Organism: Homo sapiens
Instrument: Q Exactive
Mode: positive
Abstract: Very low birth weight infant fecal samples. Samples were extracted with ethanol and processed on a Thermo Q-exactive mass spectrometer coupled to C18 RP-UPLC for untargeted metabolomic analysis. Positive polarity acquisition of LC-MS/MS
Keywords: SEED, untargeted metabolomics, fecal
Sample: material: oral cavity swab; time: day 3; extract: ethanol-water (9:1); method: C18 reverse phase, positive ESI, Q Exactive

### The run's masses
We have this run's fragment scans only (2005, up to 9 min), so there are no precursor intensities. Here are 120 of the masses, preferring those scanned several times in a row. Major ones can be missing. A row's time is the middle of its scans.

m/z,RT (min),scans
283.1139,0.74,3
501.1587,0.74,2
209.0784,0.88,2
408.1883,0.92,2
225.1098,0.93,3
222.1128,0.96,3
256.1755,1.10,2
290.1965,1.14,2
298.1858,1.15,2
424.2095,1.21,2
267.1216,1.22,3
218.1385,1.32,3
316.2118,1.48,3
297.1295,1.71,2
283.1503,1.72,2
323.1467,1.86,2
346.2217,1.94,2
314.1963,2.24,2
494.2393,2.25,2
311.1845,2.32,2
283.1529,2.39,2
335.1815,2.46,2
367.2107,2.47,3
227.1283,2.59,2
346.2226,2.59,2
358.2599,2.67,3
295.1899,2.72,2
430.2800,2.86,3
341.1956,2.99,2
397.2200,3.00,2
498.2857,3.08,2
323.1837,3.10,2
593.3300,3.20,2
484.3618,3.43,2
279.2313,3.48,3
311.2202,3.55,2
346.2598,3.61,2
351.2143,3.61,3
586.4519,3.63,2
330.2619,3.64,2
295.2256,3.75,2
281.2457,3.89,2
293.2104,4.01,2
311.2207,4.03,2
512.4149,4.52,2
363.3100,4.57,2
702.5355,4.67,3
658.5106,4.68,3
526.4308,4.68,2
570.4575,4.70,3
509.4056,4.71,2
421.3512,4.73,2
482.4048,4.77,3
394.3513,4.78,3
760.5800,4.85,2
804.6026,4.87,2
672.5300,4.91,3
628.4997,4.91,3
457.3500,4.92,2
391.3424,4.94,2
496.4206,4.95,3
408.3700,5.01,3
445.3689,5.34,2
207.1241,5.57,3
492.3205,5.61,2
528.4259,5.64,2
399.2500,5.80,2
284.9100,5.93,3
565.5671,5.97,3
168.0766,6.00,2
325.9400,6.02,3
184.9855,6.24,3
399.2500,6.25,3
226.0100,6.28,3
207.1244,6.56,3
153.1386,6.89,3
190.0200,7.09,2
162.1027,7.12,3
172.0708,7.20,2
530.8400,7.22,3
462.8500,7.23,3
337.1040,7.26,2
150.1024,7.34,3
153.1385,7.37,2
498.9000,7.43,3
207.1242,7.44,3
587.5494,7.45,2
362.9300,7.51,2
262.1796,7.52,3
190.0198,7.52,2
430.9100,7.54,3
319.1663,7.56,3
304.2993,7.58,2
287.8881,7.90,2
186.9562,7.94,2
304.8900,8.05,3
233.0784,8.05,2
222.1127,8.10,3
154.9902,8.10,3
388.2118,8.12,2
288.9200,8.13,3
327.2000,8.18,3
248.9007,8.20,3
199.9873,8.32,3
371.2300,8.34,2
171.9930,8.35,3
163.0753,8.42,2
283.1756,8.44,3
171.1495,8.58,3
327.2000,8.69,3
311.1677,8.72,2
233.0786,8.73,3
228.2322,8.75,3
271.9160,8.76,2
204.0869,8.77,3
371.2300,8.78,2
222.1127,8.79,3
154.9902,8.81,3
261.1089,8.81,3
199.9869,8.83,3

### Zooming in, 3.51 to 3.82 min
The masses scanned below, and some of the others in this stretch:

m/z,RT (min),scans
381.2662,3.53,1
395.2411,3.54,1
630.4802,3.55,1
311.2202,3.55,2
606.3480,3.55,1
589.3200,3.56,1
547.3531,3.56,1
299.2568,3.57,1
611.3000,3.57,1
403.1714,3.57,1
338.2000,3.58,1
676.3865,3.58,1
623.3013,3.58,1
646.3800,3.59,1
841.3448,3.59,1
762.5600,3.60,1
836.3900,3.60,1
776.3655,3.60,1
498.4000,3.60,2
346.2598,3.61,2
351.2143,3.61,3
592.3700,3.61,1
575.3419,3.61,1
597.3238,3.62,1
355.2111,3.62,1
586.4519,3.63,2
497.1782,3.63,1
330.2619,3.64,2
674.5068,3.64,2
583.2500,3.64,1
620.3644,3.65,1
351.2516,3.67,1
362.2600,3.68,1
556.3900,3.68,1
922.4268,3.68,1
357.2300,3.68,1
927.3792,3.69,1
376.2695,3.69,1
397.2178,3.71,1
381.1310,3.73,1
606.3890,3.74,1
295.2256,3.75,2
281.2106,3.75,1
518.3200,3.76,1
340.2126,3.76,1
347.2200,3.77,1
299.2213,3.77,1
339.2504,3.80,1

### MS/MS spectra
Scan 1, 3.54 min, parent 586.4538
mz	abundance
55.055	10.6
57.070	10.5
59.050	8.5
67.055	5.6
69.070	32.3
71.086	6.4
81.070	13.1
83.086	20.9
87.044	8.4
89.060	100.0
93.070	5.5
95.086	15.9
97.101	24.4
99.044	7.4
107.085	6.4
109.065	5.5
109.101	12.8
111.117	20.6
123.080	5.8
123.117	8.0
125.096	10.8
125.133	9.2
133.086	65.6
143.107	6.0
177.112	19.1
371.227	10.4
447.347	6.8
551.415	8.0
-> Ion C29H64NO10+, likely [M+NH4]+ of C29H60O10; structure open. Confidence 0.96.
Peak formulas, by exact mass: 551.415 C29H59O9+; 371.227 C16H35O9+; 177.112 C8H17O4+; 143.107 C8H15O2+; 133.086 C6H13O3+; 125.133 C9H17+; 125.096 C8H13O+; 123.117 C9H15+; 123.080 C8H11O+; 111.117 C8H15+; 109.101 C8H13+; 109.065 C7H9O+; 107.085 C8H11+; 99.044 C5H7O2+; 97.101 C7H13+; 95.086 C7H11+; 93.070 C7H9+; 89.060 C4H9O2+; 87.044 C4H7O2+; 83.086 C6H11+; 81.070 C6H9+; 71.086 C5H11+; 69.070 C5H9+; 67.055 C5H7+; 59.050 C3H7O+; 57.070 C4H9+; 55.055 C4H7+
Chance of each structure for C29H60O10 [M+NH4]+: 11% CCCCCCCCCCCC(O)COCCOCCOCCOCCOCCOCCOCCOCCO (in silico); 5% CCCCCCCCCCCOCCOCCOCCOCCOCCOCCOCCOCCOCCO; 84% none of these

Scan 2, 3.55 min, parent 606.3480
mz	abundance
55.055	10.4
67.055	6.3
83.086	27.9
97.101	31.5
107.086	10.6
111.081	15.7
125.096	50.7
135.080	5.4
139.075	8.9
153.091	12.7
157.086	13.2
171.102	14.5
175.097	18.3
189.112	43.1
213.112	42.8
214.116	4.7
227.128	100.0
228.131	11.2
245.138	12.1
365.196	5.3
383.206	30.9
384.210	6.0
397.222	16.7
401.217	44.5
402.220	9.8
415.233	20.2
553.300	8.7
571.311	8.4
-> Tentative composition C29H52NO12+.
Peak formulas, by exact mass: 571.311 C29H47O11+; 553.300 C29H45O10+; 415.233 C21H35O8+; 401.217 C20H33O8+; 397.222 C21H33O7+; 383.206 C20H31O7+; 245.138 C12H21O5+; 227.128 C12H19O4+; 213.112 C11H17O4+; 189.112 C9H17O4+; 175.097 C8H15O4+; 171.102 C9H15O3+; 157.086 C8H13O3+; 153.091 C9H13O2+; 139.075 C8H11O2+; 135.080 C9H11O+; 125.096 C8H13O+; 111.081 C7H11O+; 107.086 C8H11+; 97.101 C7H13+; 83.086 C6H11+; 67.055 C5H7+; 55.055 C4H7+

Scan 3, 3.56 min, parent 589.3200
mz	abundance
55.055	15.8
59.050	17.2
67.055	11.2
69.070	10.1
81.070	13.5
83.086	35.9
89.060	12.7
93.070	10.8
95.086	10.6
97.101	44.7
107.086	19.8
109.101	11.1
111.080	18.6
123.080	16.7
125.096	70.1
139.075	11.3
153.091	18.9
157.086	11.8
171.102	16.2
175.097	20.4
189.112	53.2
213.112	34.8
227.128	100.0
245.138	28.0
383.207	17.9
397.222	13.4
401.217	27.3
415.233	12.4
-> Tentative composition C29H49O12+.
Peak formulas, by exact mass: 415.233 C21H35O8+; 401.217 C20H33O8+; 397.222 C21H33O7+; 383.207 C20H31O7+; 245.138 C12H21O5+; 227.128 C12H19O4+; 213.112 C11H17O4+; 189.112 C9H17O4+; 175.097 C8H15O4+; 171.102 C9H15O3+; 157.086 C8H13O3+; 153.091 C9H13O2+; 139.075 C8H11O2+; 125.096 C8H13O+; 123.080 C8H11O+; 111.080 C7H11O+; 109.101 C8H13+; 107.086 C8H11+; 97.101 C7H13+; 95.086 C7H11+; 93.070 C7H9+; 89.060 C4H9O2+; 83.086 C6H11+; 81.070 C6H9+; 69.070 C5H9+; 67.055 C5H7+; 59.050 C3H7O+; 55.055 C4H7+

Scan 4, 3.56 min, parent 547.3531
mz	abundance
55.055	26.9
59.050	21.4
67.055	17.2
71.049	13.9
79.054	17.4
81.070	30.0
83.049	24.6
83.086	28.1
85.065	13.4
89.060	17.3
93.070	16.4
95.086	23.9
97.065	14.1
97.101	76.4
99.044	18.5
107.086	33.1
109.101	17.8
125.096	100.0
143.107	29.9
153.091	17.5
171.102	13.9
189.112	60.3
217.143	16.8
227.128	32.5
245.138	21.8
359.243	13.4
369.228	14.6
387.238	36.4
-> By mass alone: 171.102 C9H15O3+, 109.101 C8H13+, 107.086 C8H11+, 97.101 C7H13+, 95.086 C7H11+, 93.070 C7H9+, 89.060 C4H9O2+, 83.086 C6H11+, 83.049 C5H7O+, 81.070 C6H9+, 79.054 C6H7+, 71.049 C4H7O+, 67.055 C5H7+, 59.050 C3H7O+, 55.055 C4H7+.

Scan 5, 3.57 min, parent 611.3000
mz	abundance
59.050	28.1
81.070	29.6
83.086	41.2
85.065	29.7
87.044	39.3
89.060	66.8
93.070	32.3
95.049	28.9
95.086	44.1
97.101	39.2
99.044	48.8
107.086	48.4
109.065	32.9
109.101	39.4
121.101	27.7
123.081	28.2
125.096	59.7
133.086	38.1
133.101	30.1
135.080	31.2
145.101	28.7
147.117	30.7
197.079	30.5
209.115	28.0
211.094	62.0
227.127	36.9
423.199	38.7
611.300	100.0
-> Tentative composition C38H43O7+. This scan alone may not settle the call. Confidence 0.69.
Peak formulas, by exact mass: 611.300 precursor; 227.127 C12H19O4+; 147.117 C11H15+; 145.101 C11H13+; 135.080 C9H11O+; 133.101 C10H13+; 125.096 C8H13O+; 123.081 C8H11O+; 121.101 C9H13+; 109.101 C8H13+; 109.065 C7H9O+; 107.086 C8H11+; 99.044 C5H7O2+; 97.101 C7H13+; 95.086 C7H11+; 95.049 C6H7O+; 93.070 C7H9+; 87.044 C4H7O2+; 85.065 C5H9O+; 83.086 C6H11+; 81.070 C6H9+; 59.050 C3H7O+
Chance of each structure for C38H42O7 [M+H]+: 8% Blepharocalyxin C, Oc1ccc(C=CC(CC(O)CCc2ccc(O)cc2)C2C(O)CC(CCc3ccc(O)cc3)OC2c2ccc(O)cc2)cc1; 3% Oc1ccc(C=CC(C(O)CCCc2ccc(O)cc2)C2C(O)CC(CCc3ccc(O)cc3)OC2c2ccc(O)cc2)cc1; 89% none of these

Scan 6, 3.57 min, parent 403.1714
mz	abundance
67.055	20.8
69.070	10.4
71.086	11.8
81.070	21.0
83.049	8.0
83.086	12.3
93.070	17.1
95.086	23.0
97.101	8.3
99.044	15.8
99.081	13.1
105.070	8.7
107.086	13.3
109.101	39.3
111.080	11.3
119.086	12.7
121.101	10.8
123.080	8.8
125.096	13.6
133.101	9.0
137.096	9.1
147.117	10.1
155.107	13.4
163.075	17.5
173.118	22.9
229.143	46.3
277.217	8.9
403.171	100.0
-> Ion C20H28NaO7+, likely [M+Na]+ of C20H28O7; structure open. Confidence 0.88. Likely class: Benzene and substituted derivatives. This ion alone may not settle the call.
Peak formulas, by exact mass: 403.171 precursor; 229.143 C12H21O4+; 173.118 C9H17O3+; 163.075 C10H11O2+; 155.107 C9H15O2+; 147.117 C11H15+; 137.096 C9H13O+; 133.101 C10H13+; 125.096 C8H13O+; 123.080 C8H11O+; 121.101 C9H13+; 119.086 C9H11+; 111.080 C7H11O+; 109.101 C8H13+; 107.086 C8H11+; 105.070 C8H9+; 99.081 C6H11O+; 99.044 C5H7O2+; 97.101 C7H13+; 95.086 C7H11+; 93.070 C7H9+; 83.086 C6H11+; 83.049 C5H7O+; 81.070 C6H9+; 71.086 C5H11+; 69.070 C5H9+; 67.055 C5H7+

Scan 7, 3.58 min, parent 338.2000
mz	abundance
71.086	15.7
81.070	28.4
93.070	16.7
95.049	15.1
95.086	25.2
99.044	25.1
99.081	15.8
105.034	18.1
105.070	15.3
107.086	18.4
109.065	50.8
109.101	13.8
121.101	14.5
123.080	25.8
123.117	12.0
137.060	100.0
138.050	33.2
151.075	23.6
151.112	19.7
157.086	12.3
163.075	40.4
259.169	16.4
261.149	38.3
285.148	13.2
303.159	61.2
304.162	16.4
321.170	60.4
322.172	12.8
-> By mass alone: 151.112 C10H15O+, 123.117 C9H15+, 121.101 C9H13+, 109.101 C8H13+, 107.086 C8H11+, 105.070 C8H9+, 99.044 C5H7O2+, 95.086 C7H11+, 93.070 C7H9+, 81.070 C6H9+, 71.086 C5H11+.

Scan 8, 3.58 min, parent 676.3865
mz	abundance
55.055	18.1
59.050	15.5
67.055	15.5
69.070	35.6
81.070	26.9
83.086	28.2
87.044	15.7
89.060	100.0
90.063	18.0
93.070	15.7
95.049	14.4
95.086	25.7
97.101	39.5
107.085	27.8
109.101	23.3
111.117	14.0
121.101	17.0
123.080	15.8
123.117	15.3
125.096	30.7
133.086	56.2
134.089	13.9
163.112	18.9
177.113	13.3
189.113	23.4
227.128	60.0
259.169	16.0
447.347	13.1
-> By mass alone: 125.096 C8H13O+, 123.117 C9H15+, 121.101 C9H13+, 111.117 C8H15+, 109.101 C8H13+, 107.085 C8H11+, 97.101 C7H13+, 95.086 C7H11+, 93.070 C7H9+, 89.060 C4H9O2+, 87.044 C4H7O2+, 83.086 C6H11+, 81.070 C6H9+, 69.070 C5H9+, 67.055 C5H7+, 59.050 C3H7O+, 55.055 C4H7+.

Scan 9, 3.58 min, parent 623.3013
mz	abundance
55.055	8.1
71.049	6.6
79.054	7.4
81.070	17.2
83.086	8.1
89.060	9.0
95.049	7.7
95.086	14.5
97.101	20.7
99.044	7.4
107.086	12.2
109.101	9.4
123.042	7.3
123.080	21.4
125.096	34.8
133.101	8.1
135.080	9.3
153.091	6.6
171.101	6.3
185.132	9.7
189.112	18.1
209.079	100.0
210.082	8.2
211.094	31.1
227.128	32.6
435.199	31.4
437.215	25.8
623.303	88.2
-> Tentative composition C30H48NaO12+. Confidence 0.58.
Peak formulas, by exact mass: 623.303 precursor; 435.199 C21H32NaO8+; 227.128 C12H19O4+; 211.094 C9H16NaO4+; 209.079 C9H14NaO4+; 189.112 C9H17O4+; 185.132 C14H17+; 171.101 C9H15O3+; 153.091 C9H13O2+; 135.080 C9H11O+; 133.101 C10H13+; 125.096 C8H13O+; 123.080 C8H11O+; 123.042 C5H8NaO2+; 109.101 C8H13+; 107.086 C8H11+; 99.044 C5H7O2+; 97.101 C7H13+; 95.086 C7H11+; 95.049 C6H7O+; 89.060 C4H9O2+; 83.086 C6H11+; 81.070 C6H9+; 79.054 C6H7+; 71.049 C4H7O+; 55.055 C4H7+

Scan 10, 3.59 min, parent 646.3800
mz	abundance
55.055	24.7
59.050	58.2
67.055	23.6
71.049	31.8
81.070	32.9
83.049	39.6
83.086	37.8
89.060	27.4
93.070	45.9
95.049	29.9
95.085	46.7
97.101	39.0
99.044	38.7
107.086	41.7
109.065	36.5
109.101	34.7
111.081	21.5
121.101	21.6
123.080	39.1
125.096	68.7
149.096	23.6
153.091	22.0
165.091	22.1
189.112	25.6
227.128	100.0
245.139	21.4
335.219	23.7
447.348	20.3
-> Tentative composition C32H56NO12+. This ion alone may not settle the call. Confidence 0.81.
Peak formulas, by exact mass: 447.348 C28H47O4+; 245.139 C12H21O5+; 227.128 C12H19O4+; 189.112 C9H17O4+; 165.091 C10H13O2+; 153.091 C9H13O2+; 149.096 C10H13O+; 125.096 C8H13O+; 123.080 C8H11O+; 121.101 C9H13+; 111.081 C7H11O+; 109.101 C8H13+; 109.065 C7H9O+; 107.086 C8H11+; 99.044 C5H7O2+; 97.101 C7H13+; 95.085 C7H11+; 95.049 C6H7O+; 93.070 C7H9+; 89.060 C4H9O2+; 83.086 C6H11+; 83.049 C5H7O+; 81.070 C6H9+; 71.049 C4H7O+; 67.055 C5H7+; 59.050 C3H7O+; 55.055 C4H7+

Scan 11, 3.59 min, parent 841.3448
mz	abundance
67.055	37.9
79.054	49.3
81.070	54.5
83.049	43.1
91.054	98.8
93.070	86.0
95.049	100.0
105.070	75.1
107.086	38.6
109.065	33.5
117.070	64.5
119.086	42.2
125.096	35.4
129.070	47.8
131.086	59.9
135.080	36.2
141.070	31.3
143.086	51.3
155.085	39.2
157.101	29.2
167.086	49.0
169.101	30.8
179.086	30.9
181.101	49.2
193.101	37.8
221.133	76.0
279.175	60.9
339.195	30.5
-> By mass alone: 169.101 C13H13+, 157.101 C12H13+, 155.085 C12H11+, 143.086 C11H11+, 141.070 C11H9+, 131.086 C10H11+, 129.070 C10H9+, 119.086 C9H11+, 117.070 C9H9+, 109.065 C7H9O+, 107.086 C8H11+, 105.070 C8H9+, 95.049 C6H7O+, 93.070 C7H9+, 91.054 C7H7+, 83.049 C5H7O+, 81.070 C6H9+, 79.054 C6H7+, 67.055 C5H7+.

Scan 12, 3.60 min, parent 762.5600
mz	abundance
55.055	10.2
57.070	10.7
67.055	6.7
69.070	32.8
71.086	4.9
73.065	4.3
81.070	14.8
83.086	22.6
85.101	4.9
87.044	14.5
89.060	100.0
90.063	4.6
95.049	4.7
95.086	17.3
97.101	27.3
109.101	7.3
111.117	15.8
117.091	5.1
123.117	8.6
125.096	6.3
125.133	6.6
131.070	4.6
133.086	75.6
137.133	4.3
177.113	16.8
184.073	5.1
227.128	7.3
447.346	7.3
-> Tentative composition C37H80NO14+. Confidence 0.67.
Peak formulas, by exact mass: 227.128 C12H19O4+; 177.113 C8H17O4+; 137.133 C10H17+; 133.086 C6H13O3+; 131.070 C6H11O3+; 125.133 C9H17+; 125.096 C8H13O+; 123.117 C9H15+; 117.091 C6H13O2+; 111.117 C8H15+; 109.101 C8H13+; 97.101 C7H13+; 95.086 C7H11+; 95.049 C6H7O+; 89.060 C4H9O2+; 87.044 C4H7O2+; 85.101 C6H13+; 83.086 C6H11+; 81.070 C6H9+; 73.065 C4H9O+; 71.086 C5H11+; 69.070 C5H9+; 67.055 C5H7+; 57.070 C4H9+; 55.055 C4H7+

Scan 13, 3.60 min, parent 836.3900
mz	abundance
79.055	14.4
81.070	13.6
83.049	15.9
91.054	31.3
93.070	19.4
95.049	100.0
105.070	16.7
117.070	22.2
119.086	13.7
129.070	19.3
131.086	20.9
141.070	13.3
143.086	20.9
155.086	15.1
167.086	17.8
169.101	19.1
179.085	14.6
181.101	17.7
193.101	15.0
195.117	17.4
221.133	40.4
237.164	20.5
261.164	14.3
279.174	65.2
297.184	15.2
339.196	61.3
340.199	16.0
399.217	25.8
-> By mass alone: 169.101 C13H13+, 155.086 C12H11+, 143.086 C11H11+, 141.070 C11H9+, 131.086 C10H11+, 129.070 C10H9+, 119.086 C9H11+, 117.070 C9H9+, 105.070 C8H9+, 93.070 C7H9+, 91.054 C7H7+, 83.049 C5H7O+, 81.070 C6H9+, 79.055 C6H7+.

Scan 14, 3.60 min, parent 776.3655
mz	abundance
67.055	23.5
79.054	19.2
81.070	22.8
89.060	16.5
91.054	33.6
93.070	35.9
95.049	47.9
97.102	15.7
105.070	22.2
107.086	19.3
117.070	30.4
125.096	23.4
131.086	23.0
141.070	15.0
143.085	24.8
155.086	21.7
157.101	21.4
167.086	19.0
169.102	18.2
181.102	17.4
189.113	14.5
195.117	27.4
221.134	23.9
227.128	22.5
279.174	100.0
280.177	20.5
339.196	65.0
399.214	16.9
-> Ion C36H58NO17+, likely [M+NH4]+ of C36H54O17; structure open. Confidence 0.83.
Peak formulas, by exact mass: 339.196 C22H27O3+; 279.174 C20H23O+; 227.128 C12H19O4+; 221.134 C17H17+; 195.117 C15H15+; 189.113 C9H17O4+; 181.102 C14H13+; 169.102 C13H13+; 167.086 C13H11+; 157.101 C12H13+; 155.086 C12H11+; 143.085 C11H11+; 141.070 C11H9+; 131.086 C10H11+; 125.096 C8H13O+; 117.070 C9H9+; 107.086 C8H11+; 105.070 C8H9+; 97.102 C7H13+; 95.049 C6H7O+; 93.070 C7H9+; 91.054 C7H7+; 89.060 C4H9O2+; 81.070 C6H9+; 79.054 C6H7+; 67.055 C5H7+

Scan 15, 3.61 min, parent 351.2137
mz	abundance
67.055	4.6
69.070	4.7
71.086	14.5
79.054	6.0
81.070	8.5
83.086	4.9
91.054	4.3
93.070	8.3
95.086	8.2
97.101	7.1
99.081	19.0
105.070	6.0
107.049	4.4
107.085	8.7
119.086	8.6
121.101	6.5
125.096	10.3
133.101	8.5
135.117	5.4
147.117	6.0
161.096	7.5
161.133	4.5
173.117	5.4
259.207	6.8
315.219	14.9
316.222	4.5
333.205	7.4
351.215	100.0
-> Ion C18H32NaO5+, likely [M+Na]+ of C18H32O5; structure open. This scan alone may not settle the call. Confidence 0.72.
Peak formulas, by exact mass: 351.215 precursor; 333.205 C18H30NaO4+; 259.207 C18H27O+; 173.117 C9H17O3+; 161.133 C12H17+; 161.096 C11H13O+; 147.117 C11H15+; 135.117 C10H15+; 133.101 C10H13+; 125.096 C8H13O+; 121.101 C9H13+; 119.086 C9H11+; 107.085 C8H11+; 107.049 C7H7O+; 105.070 C8H9+; 99.081 C6H11O+; 97.101 C7H13+; 95.086 C7H11+; 93.070 C7H9+; 91.054 C7H7+; 83.086 C6H11+; 81.070 C6H9+; 79.054 C6H7+; 71.086 C5H11+; 69.070 C5H9+; 67.055 C5H7+

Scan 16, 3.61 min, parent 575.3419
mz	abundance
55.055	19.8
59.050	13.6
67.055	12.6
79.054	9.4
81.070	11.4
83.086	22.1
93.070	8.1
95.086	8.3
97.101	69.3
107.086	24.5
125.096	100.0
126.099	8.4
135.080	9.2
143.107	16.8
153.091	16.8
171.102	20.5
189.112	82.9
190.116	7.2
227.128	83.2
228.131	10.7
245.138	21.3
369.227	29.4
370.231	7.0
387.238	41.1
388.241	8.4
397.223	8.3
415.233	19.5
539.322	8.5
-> Tentative composition C29H51O11+.
Peak formulas, by exact mass: 539.322 C29H47O9+; 415.233 C21H35O8+; 397.223 C21H33O7+; 387.238 C20H35O7+; 369.227 C20H33O6+; 245.138 C12H21O5+; 227.128 C12H19O4+; 189.112 C9H17O4+; 171.102 C9H15O3+; 153.091 C9H13O2+; 143.107 C8H15O2+; 135.080 C9H11O+; 125.096 C8H13O+; 107.086 C8H11+; 97.101 C7H13+; 95.086 C7H11+; 93.070 C7H9+; 83.086 C6H11+; 81.070 C6H9+; 79.054 C6H7+; 67.055 C5H7+; 59.050 C3H7O+; 55.055 C4H7+

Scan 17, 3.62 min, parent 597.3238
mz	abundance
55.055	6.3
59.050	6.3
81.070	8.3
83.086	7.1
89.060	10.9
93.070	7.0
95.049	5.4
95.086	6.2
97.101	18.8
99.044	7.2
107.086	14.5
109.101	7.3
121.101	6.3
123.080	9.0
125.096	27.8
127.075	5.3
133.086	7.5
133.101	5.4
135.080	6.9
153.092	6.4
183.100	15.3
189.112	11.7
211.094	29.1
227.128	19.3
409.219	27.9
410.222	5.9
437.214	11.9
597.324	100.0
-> Tentative composition C29H50NaO11+.
Peak formulas, by exact mass: 597.324 precursor; 437.214 C21H34NaO8+; 409.219 C20H34NaO7+; 227.128 C12H19O4+; 211.094 C9H16NaO4+; 189.112 C9H17O4+; 183.100 C8H16NaO3+; 153.092 C9H13O2+; 135.080 C9H11O+; 133.101 C10H13+; 133.086 C6H13O3+; 127.075 C7H11O2+; 125.096 C8H13O+; 123.080 C8H11O+; 121.101 C9H13+; 109.101 C8H13+; 107.086 C8H11+; 99.044 C5H7O2+; 97.101 C7H13+; 95.086 C7H11+; 95.049 C6H7O+; 93.070 C7H9+; 89.060 C4H9O2+; 83.086 C6H11+; 81.070 C6H9+; 59.050 C3H7O+; 55.055 C4H7+

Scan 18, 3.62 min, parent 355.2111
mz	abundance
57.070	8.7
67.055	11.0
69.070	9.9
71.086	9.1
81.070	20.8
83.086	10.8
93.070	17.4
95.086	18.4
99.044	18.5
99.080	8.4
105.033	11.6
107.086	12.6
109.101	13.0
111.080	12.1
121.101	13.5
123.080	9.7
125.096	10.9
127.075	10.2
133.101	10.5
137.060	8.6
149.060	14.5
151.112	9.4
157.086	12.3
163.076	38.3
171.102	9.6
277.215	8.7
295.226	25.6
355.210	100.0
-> Tentative composition C19H31O6+. This ion alone may not settle the call. Confidence 0.78.
Peak formulas, by exact mass: 355.210 precursor; 277.215 C18H29O2+; 171.102 C9H15O3+; 163.076 C10H11O2+; 157.086 C8H13O3+; 151.112 C10H15O+; 149.060 C9H9O2+; 137.060 C8H9O2+; 133.101 C10H13+; 127.075 C7H11O2+; 125.096 C8H13O+; 123.080 C8H11O+; 121.101 C9H13+; 111.080 C7H11O+; 109.101 C8H13+; 107.086 C8H11+; 105.033 C7H5O+; 99.080 C6H11O+; 99.044 C5H7O2+; 95.086 C7H11+; 93.070 C7H9+; 83.086 C6H11+; 81.070 C6H9+; 71.086 C5H11+; 69.070 C5H9+; 67.055 C5H7+; 57.070 C4H9+

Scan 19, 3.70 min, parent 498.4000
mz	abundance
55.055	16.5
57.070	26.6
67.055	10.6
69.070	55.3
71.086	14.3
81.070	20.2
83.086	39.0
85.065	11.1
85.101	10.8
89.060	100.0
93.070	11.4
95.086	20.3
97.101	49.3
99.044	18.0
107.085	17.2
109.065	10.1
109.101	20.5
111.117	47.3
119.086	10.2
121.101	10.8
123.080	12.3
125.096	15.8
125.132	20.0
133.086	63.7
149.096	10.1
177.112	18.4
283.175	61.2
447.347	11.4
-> Ion C25H56NO8+, likely [M+NH4]+ of C25H52O8; structure open. Confidence 0.87.
Peak formulas, by exact mass: 283.175 C12H27O7+; 177.112 C8H17O4+; 149.096 C10H13O+; 133.086 C6H13O3+; 125.132 C9H17+; 125.096 C8H13O+; 123.080 C8H11O+; 121.101 C9H13+; 119.086 C9H11+; 111.117 C8H15+; 109.101 C8H13+; 109.065 C7H9O+; 107.085 C8H11+; 99.044 C5H7O2+; 97.101 C7H13+; 95.086 C7H11+; 93.070 C7H9+; 89.060 C4H9O2+; 85.101 C6H13+; 85.065 C5H9O+; 83.086 C6H11+; 81.070 C6H9+; 71.086 C5H11+; 69.070 C5H9+; 67.055 C5H7+; 57.070 C4H9+; 55.055 C4H7+
Chance of each structure for C25H52O8 [M+NH4]+: 10% CCCCCCCCCCCC(O)COCCOCCOCCOCCOCCOCCO (in silico); 4% CCCCCCCCCCCOCCOCCOCCOCCOCCOCCOCCO; 86% none of these

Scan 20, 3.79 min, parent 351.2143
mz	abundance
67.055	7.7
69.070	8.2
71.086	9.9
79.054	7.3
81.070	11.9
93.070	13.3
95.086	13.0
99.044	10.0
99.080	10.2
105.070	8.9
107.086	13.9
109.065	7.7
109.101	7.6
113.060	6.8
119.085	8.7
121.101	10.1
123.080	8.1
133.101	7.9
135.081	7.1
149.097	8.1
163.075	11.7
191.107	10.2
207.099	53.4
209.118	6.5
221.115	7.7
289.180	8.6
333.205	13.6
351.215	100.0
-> Ion C20H31O5+, likely [M+H]+ of C20H30O5; structure open. This scan alone may not settle the call. Confidence 0.74.
Peak formulas, by exact mass: 351.215 precursor; 333.205 C20H29O4+; 289.180 C18H25O3+; 209.118 C12H17O3+; 191.107 C12H15O2+; 163.075 C10H11O2+; 149.097 C10H13O+; 135.081 C9H11O+; 133.101 C10H13+; 123.080 C8H11O+; 121.101 C9H13+; 119.085 C9H11+; 113.060 C6H9O2+; 109.101 C8H13+; 109.065 C7H9O+; 107.086 C8H11+; 105.070 C8H9+; 99.080 C6H11O+; 99.044 C5H7O2+; 95.086 C7H11+; 93.070 C7H9+; 81.070 C6H9+; 79.054 C6H7+; 71.086 C5H11+; 69.070 C5H9+; 67.055 C5H7+

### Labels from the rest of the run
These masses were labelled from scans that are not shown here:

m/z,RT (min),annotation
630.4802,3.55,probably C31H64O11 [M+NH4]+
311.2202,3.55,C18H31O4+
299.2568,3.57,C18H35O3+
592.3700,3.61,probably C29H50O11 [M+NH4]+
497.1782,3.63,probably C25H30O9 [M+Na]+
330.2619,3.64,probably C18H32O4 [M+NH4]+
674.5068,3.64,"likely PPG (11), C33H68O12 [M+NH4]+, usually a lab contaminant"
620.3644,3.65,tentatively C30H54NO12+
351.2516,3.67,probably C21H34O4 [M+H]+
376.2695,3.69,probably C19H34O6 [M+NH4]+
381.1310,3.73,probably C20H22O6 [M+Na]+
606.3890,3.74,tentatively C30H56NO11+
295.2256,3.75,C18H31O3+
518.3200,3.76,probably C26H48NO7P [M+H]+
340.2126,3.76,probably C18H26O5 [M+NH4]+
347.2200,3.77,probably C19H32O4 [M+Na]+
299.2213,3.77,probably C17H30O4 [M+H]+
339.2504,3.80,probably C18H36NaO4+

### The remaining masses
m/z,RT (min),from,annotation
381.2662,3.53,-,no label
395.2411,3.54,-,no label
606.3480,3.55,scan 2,tentatively C29H52NO12+
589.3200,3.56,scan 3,tentatively C29H49O12+
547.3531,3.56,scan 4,no label
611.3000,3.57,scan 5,tentatively C38H43O7+
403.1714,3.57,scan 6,probably C20H28O7 [M+Na]+
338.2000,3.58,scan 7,no label
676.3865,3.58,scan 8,no label
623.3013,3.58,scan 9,tentatively C30H48NaO12+
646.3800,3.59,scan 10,tentatively C32H56NO12+
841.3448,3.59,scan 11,no label
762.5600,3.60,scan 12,tentatively C37H80NO14+
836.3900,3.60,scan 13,no label
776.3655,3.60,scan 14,probably C36H54O17 [M+NH4]+
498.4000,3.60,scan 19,probably C25H52O8 [M+NH4]+
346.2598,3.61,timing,probably [M+NH4]+ of the molecule that gives 351.2143 (C18H32O5)
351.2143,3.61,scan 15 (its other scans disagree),probably C18H32O5 [M+Na]+
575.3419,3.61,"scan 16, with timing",probably [M+H]+ of the molecule that gives 592.3700 (C29H50O11)
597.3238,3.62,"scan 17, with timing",probably [M+Na]+ of the molecule that gives 592.3700 (C29H50O11)
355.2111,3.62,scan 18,tentatively C19H31O6+
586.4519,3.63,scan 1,probably C29H60O10 [M+NH4]+
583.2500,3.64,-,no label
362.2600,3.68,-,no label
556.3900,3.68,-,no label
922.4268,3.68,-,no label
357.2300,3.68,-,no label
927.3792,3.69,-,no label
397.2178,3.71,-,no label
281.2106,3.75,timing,probably [M+H-H2O]+ of the molecule that gives 299.2213 (C17H30O4)

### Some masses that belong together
- At 3.61 min, 2 masses probably come from one molecule, C18H32O5: 351.2143 [M+Na]+ and 346.2598 [M+NH4]+.
- At 3.61 min, 3 masses probably come from one molecule, C29H50O11: 592.3700 [M+NH4]+, 575.3419 [M+H]+ and 597.3238 [M+Na]+.
- At 3.77 min, 2 masses probably come from one molecule, C17H30O4: 299.2213 [M+H]+ and 281.2106 [M+H-H2O]+.